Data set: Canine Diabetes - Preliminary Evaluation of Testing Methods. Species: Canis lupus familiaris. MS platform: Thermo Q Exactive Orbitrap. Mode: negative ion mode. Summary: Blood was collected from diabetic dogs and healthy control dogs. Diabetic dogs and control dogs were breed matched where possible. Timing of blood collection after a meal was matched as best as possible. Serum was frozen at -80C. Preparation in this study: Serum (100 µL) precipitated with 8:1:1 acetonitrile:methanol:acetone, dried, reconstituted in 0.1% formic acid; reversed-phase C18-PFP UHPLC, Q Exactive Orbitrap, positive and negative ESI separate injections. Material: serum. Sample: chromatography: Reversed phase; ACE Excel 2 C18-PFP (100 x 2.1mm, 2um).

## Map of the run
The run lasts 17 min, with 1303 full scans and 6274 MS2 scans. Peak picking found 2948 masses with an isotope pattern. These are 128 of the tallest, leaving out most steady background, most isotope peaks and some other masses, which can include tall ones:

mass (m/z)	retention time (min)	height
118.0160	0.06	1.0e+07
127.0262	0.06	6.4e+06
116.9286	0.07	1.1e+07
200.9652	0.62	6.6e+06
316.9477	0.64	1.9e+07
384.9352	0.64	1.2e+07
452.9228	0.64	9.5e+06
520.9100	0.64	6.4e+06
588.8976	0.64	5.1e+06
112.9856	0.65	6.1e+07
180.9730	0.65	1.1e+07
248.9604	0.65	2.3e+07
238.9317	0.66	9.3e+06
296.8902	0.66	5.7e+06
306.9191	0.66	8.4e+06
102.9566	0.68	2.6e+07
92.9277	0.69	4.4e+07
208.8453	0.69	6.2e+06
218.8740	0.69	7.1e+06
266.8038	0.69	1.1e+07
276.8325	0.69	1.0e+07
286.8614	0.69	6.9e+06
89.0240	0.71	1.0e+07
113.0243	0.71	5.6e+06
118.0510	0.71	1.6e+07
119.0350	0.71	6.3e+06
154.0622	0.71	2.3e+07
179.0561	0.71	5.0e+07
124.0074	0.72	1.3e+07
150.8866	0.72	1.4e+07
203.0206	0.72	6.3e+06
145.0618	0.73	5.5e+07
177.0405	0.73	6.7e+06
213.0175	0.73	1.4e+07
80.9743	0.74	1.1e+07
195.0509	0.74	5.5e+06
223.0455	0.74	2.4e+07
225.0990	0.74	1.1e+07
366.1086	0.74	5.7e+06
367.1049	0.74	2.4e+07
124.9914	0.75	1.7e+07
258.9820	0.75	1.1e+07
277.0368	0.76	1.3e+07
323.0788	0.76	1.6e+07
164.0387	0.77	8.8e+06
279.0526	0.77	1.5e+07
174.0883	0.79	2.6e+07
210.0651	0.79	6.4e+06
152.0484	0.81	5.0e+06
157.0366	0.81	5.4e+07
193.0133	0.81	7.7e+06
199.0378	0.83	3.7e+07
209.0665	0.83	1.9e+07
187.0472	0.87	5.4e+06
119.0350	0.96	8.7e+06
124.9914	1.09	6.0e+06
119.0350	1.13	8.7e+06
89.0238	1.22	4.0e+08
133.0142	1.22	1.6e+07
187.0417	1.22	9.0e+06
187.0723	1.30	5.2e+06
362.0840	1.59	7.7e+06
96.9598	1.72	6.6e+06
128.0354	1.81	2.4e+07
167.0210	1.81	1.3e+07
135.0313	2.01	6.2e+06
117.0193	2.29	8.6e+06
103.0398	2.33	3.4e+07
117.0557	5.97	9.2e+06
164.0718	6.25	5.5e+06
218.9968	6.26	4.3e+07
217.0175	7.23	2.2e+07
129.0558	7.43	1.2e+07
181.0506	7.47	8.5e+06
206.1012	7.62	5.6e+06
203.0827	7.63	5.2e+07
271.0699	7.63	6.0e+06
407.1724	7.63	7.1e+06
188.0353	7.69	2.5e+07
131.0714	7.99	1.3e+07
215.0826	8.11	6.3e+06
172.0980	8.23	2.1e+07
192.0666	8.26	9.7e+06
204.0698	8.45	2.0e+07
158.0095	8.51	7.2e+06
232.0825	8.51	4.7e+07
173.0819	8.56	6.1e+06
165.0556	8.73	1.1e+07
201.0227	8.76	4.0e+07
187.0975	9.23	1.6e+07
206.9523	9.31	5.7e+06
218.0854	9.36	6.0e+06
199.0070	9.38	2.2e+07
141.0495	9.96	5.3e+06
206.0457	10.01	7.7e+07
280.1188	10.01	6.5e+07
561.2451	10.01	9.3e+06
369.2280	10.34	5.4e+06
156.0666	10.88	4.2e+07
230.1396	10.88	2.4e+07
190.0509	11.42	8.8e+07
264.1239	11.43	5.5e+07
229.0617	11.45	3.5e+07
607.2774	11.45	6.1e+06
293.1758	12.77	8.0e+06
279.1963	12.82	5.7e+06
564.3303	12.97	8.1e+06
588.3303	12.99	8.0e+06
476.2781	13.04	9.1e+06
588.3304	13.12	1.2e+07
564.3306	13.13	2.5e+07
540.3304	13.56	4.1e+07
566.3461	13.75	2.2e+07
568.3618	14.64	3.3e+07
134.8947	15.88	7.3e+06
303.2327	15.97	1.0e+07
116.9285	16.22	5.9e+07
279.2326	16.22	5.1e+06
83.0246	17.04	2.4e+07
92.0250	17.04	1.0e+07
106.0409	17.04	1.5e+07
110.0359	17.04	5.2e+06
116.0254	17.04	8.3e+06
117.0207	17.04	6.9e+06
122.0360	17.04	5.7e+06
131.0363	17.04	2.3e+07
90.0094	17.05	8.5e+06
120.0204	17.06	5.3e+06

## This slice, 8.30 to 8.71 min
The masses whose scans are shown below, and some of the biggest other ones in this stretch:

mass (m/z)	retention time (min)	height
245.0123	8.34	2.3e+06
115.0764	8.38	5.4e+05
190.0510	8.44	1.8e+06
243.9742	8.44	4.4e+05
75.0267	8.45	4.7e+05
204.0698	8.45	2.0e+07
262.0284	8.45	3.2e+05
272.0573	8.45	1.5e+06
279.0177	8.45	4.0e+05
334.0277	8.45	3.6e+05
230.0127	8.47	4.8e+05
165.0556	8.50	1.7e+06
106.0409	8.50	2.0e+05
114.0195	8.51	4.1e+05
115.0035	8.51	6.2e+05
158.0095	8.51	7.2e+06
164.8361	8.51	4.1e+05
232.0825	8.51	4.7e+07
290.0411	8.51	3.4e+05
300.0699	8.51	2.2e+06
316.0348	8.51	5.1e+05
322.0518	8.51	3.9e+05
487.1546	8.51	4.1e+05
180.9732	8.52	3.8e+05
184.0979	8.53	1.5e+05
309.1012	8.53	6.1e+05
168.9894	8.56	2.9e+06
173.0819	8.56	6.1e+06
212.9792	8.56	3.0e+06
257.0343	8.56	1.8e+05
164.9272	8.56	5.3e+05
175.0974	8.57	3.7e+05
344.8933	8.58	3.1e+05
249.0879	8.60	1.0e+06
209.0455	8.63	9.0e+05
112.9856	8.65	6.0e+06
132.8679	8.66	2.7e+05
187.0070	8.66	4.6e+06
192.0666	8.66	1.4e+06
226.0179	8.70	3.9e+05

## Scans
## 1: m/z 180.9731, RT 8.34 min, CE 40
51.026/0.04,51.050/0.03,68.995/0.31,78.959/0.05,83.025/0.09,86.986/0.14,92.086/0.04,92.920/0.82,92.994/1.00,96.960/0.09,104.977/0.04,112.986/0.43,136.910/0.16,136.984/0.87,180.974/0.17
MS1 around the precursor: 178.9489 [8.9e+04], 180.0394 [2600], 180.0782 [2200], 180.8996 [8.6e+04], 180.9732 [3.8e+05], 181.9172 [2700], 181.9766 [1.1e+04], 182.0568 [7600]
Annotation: [M-H+HCOONa]- of C2HF3O2, probably Trifluoroacetic acid, O=C(O)C(F)(F)F. This ion alone may not settle the call. Estimated probability 0.73.
Annotated peaks: m/z 68.995 CF3-; m/z 86.986 CHFNaO2- loss of C2F2O2; m/z 112.986 C2F3O2- loss of CHNaO2; m/z 136.984 C2HF3NaO2- loss of CO2; m/z 180.974 C3HF3NaO4- precursor

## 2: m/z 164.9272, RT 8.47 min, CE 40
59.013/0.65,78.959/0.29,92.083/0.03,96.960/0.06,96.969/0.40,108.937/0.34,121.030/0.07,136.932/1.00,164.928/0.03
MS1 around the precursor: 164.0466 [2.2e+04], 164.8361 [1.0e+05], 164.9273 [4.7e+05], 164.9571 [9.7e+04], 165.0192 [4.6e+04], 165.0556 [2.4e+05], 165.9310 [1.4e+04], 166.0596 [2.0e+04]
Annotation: Reads as inorganic or metal-containing ion. Estimated probability 0.80. The spectrum may be mixed.

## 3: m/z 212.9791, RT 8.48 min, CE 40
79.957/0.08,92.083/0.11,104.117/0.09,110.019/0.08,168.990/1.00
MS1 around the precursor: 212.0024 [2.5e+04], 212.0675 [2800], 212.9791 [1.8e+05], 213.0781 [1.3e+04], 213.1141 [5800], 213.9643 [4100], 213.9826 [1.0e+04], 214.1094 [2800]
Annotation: [M-H]- of C4HF7O2, probably PFBA, O=C(O)C(F)(F)C(F)(F)C(F)(F)F. Estimated probability 0.72.
Annotated peaks: m/z 168.990 C3F7- loss of CO2
Ranked candidates for C4HF7O2 [M-H]-: PFBA, O=C(O)C(F)(F)C(F)(F)C(F)(F)F: 0.72; 2,3,3,3-tetrafluoro-2-(trifluoromethyl)propanoic acid, O=C(O)C(F)(C(F)(F)F)C(F)(F)F: 0.03; other: 0.25

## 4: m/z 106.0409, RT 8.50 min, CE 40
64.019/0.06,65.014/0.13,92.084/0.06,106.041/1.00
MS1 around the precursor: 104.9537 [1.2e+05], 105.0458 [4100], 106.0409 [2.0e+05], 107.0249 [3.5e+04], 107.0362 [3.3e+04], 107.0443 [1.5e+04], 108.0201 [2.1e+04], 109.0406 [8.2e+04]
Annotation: Likely formula C5H5N3 ([M-H]-, ion C5H4N3-). Estimated probability 0.98.
Annotated peaks: m/z 64.019 C4H2N- loss of CH2N2; m/z 65.014 C3HN2- loss of C2H3N; m/z 106.041 C5H4N3- precursor
Ranked candidates for C5H5N3 [M-H]-: 2-(1-aminoethylidene)propanedinitrile, CC(N)=C(C#N)C#N: 0.06; CC(CC#N)=NC#N (in silico): 0.05; other: 0.89

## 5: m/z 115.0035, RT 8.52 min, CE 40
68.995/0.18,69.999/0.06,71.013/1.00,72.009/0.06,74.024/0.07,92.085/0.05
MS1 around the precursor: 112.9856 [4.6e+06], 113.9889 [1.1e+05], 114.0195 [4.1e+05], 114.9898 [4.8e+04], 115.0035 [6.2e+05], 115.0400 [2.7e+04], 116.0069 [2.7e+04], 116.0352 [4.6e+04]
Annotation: Composition C4H3O4-; not identified further. Estimated probability 1.00.
Annotated peaks: m/z 71.013 C3H3O2- loss of CO2

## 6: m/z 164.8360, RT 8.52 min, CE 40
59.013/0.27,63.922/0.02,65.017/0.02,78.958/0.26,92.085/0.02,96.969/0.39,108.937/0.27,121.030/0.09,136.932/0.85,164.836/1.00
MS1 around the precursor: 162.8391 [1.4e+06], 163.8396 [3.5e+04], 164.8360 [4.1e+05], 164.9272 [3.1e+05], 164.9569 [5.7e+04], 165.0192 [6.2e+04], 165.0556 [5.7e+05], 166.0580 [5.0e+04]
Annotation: Reads as inorganic or metal-containing ion. Estimated probability 0.80. The spectrum may be mixed.

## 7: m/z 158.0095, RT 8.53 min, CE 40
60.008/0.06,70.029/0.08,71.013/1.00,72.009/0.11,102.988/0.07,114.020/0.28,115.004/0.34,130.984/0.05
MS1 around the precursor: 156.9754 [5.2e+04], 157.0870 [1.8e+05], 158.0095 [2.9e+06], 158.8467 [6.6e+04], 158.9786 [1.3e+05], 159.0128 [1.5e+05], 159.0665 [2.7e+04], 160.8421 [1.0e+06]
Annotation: Likely formula C5H5NO5 ([M-H]-, ion C5H4NO5-). Estimated probability 0.96.
Annotated peaks: m/z 60.008 CH2NO2- loss of C4H2O3; m/z 70.029 C3H4NO- loss of C2O4; m/z 71.013 C3H3O2- loss of C2HNO3; m/z 72.009 C2H2NO2- loss of C3H2O3; m/z 114.020 C4H4NO3- loss of CO2; m/z 115.004 C4H3O4- loss of HNCO
Ranked candidates for C5H5NO5 [M-H]-: 2-(2,5-dioxo-1,3-oxazolidin-4-yl)acetic acid, O=C(O)CC1NC(=O)OC1=O: 0.14; O=C1CC(C(=O)O)NC(=O)O1 (in silico): 0.13; 2-isocyanatobutanedioic acid, O=C=NC(CC(=O)O)C(=O)O: 0.10; [(3S)-2,5-dioxooxolan-3-yl]carbamic acid, O=C(O)NC1CC(=O)OC1=O: 0.05; 5-amino-1,3-dioxepane-2,4,7-trione, NC1CC(=O)OC(=O)OC1=O: 0.04; other: 0.54

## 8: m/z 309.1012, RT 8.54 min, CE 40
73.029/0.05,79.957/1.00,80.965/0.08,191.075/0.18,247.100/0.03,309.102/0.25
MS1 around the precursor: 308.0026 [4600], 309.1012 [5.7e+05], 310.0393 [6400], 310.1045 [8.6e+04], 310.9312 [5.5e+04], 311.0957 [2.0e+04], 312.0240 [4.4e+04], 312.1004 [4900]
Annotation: Likely formula C12H22O7S ([M-H]-, ion C12H21O7S-). Estimated probability 0.99.
Annotated peaks: m/z 73.029 C3H5O2-; m/z 80.965 HO3S-; m/z 191.075 C8H15O3S-; m/z 309.102 C12H21O7S- precursor

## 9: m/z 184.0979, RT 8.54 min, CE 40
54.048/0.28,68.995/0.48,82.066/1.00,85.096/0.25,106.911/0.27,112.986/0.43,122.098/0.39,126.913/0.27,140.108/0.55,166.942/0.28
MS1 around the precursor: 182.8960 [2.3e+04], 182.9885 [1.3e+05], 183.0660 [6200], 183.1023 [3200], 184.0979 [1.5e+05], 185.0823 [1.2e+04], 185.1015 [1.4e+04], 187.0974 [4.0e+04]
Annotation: Tentative composition C9H14NO3-. Estimated probability 0.85.
Annotated peaks: m/z 82.066 C5H8N-; m/z 122.098 C8H12N- loss of CH2O3; m/z 140.108 C8H14NO- loss of CO2
Ranked candidates for C9H15NO3 [M-H]-: 2-Hepteneoylglycine, CCCCC=CC(=O)C(N)C(=O)O: 0.14; other: 0.86

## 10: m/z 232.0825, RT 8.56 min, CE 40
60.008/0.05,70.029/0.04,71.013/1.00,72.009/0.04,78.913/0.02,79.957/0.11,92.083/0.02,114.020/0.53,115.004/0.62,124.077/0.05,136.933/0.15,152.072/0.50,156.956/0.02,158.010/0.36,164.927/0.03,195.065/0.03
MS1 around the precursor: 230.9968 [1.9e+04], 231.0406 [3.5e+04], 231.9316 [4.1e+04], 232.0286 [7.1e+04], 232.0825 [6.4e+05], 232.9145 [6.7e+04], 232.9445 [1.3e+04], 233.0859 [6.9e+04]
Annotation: Likely formula C9H15NO6 ([M-H]-, ion C9H14NO6-). Estimated probability 0.97.
Annotated peaks: m/z 60.008 CH2NO2-; m/z 70.029 C3H4NO-; m/z 71.013 C3H3O2-; m/z 114.020 C4H4NO3-; m/z 115.004 C4H3O4-; m/z 124.077 C7H10NO-; m/z 152.072 C8H10NO2- loss of CH4O4; m/z 158.010 C5H4NO5- loss of C4H10O
Ranked candidates for C9H15NO6 [M-H]-: Nalpha-(tert-butoxycarbonyl)-l-aspartic acid, CC(C)(C)OC(=O)NC(CC(=O)O)C(=O)O: 0.39; other: 0.61

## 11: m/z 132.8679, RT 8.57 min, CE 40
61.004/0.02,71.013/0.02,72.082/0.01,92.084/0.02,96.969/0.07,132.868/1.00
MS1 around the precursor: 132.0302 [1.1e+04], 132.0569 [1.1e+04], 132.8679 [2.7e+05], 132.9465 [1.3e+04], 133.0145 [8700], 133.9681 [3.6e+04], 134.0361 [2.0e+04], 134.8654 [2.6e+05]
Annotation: No confident formula. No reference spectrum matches.

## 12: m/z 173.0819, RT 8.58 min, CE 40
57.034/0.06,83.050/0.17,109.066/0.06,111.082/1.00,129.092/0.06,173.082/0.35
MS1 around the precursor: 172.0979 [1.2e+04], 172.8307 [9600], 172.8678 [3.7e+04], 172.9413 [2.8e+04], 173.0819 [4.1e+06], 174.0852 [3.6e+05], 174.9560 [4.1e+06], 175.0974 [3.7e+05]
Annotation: [M-H]-, C8H14O4, O=C(O)CCCCCCC(=O)O, Suberic acid [level 2].
Annotated peaks: m/z 57.034 C3H5O-; m/z 83.050 C5H7O- loss of C3H6O3; m/z 109.066 C7H9O- loss of CH2O2 + H2O; m/z 111.082 C7H11O- loss of CH2O3; m/z 129.092 C7H13O2- loss of CO2; m/z 173.082 C8H13O4- precursor

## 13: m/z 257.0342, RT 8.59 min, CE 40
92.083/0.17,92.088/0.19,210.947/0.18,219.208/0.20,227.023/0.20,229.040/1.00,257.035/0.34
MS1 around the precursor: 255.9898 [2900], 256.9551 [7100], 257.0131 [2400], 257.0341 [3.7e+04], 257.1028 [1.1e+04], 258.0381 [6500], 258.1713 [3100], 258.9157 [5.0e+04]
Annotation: Neutral losses: CO to 229.040, CH2O to 227.023. No confident formula. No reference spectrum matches.

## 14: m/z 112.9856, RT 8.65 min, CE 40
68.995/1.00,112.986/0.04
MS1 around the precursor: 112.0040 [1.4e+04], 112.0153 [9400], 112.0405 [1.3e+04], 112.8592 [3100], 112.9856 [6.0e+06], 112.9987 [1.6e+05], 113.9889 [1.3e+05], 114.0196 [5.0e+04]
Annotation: Composition C2F3O2-; not identified further. Possibly formed in the source. Estimated probability 0.97.
Annotated peaks: m/z 68.995 CF3- loss of CO2; m/z 112.986 C2F3O2- precursor

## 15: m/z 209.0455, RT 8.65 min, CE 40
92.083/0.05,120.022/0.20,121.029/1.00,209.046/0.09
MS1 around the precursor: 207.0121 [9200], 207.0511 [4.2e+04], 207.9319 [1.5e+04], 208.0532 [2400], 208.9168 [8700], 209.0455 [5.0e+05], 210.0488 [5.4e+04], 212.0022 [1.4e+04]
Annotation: Likely formula C10H10O5 ([M-H]-, ion C10H9O5-). Estimated probability 0.88.
Annotated peaks: m/z 120.022 C7H4O2-•; m/z 121.029 C7H5O2- loss of C3H4O3; m/z 209.046 C10H9O5- precursor

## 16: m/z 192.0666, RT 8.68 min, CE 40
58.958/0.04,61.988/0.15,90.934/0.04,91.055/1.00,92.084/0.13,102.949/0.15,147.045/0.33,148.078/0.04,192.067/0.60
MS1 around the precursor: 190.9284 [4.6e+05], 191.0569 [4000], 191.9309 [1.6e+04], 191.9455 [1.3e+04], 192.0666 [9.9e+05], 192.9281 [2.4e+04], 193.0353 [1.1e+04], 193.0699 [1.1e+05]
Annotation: Composition C10H10NO3-; not identified further. Estimated probability 1.00.
Annotated peaks: m/z 91.055 C7H7-; m/z 147.045 C9H7O2- loss of CH3NO; m/z 192.067 C10H10NO3- precursor

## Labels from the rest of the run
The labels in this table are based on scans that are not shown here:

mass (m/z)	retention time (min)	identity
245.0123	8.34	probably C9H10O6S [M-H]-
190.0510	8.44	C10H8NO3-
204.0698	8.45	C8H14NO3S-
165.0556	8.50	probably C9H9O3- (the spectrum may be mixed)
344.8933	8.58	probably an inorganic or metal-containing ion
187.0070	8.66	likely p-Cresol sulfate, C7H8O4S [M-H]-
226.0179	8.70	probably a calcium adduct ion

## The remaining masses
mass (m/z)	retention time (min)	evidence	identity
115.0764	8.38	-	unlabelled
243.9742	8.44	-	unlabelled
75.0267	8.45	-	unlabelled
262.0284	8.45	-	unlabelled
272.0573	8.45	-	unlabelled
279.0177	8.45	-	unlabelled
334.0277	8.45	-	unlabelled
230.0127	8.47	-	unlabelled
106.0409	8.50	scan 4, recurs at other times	probably C5H5N3 [M-H]- (perhaps background, or a peak's tail)
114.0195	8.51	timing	probably an in-source fragment of the molecule that gives 232.0825 (C9H15NO6)
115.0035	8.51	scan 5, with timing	C4H3O4-, probably an in-source fragment of the molecule that gives 232.0825 (C9H15NO6)
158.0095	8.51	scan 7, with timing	C5H4NO5-, probably an in-source fragment of the molecule that gives 232.0825 (C9H15NO6)
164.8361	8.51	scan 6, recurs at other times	probably an inorganic or metal-containing ion (perhaps background, or a peak's tail)
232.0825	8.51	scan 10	probably C9H15NO6 [M-H]-
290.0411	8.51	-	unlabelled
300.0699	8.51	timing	probably [M-H+HCOONa]- of the molecule that gives 232.0825 (C9H15NO6)
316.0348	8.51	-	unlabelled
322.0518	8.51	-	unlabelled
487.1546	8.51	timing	probably [2M+Na-2H]- of the molecule that gives 232.0825 (C9H15NO6)
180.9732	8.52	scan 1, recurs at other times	likely Trifluoroacetic acid, C2HF3O2 [M-H+HCOONa]-, usually a lab contaminant (perhaps background, or a peak's tail)
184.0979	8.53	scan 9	tentatively C9H14NO3-
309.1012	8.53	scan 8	probably C12H22O7S [M-H]-
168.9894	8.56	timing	probably an in-source fragment of the molecule that gives 212.9792 (likely PFBA), usually a lab contaminant
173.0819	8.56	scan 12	putatively Suberic acid, C8H14O4 [M-H]-
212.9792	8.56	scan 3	likely PFBA, C4HF7O2 [M-H]-, usually a lab contaminant
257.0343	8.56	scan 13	unlabelled
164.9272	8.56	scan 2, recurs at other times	probably an inorganic or metal-containing ion (perhaps background, or a peak's tail)
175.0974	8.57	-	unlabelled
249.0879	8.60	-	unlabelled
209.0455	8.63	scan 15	probably C10H10O5 [M-H]-
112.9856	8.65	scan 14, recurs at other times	C2F3O2- (perhaps background, or a peak's tail)
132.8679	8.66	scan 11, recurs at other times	unlabelled (perhaps background, or a peak's tail)
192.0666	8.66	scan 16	C10H10NO3-

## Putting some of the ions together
- At 8.51 min, 6 masses probably come from one molecule, C9H15NO6: 232.0825 [M-H]-, 300.0699 [M-H+HCOONa]-, 487.1546 [2M+Na-2H]-, 114.0195 fragment, 115.0035 fragment and 158.0095 fragment.
- At 8.56 min, 2 masses probably come from one molecule, likely PFBA (C4HF7O2), usually a lab contaminant: 212.9792 [M-H]- and 168.9894 fragment.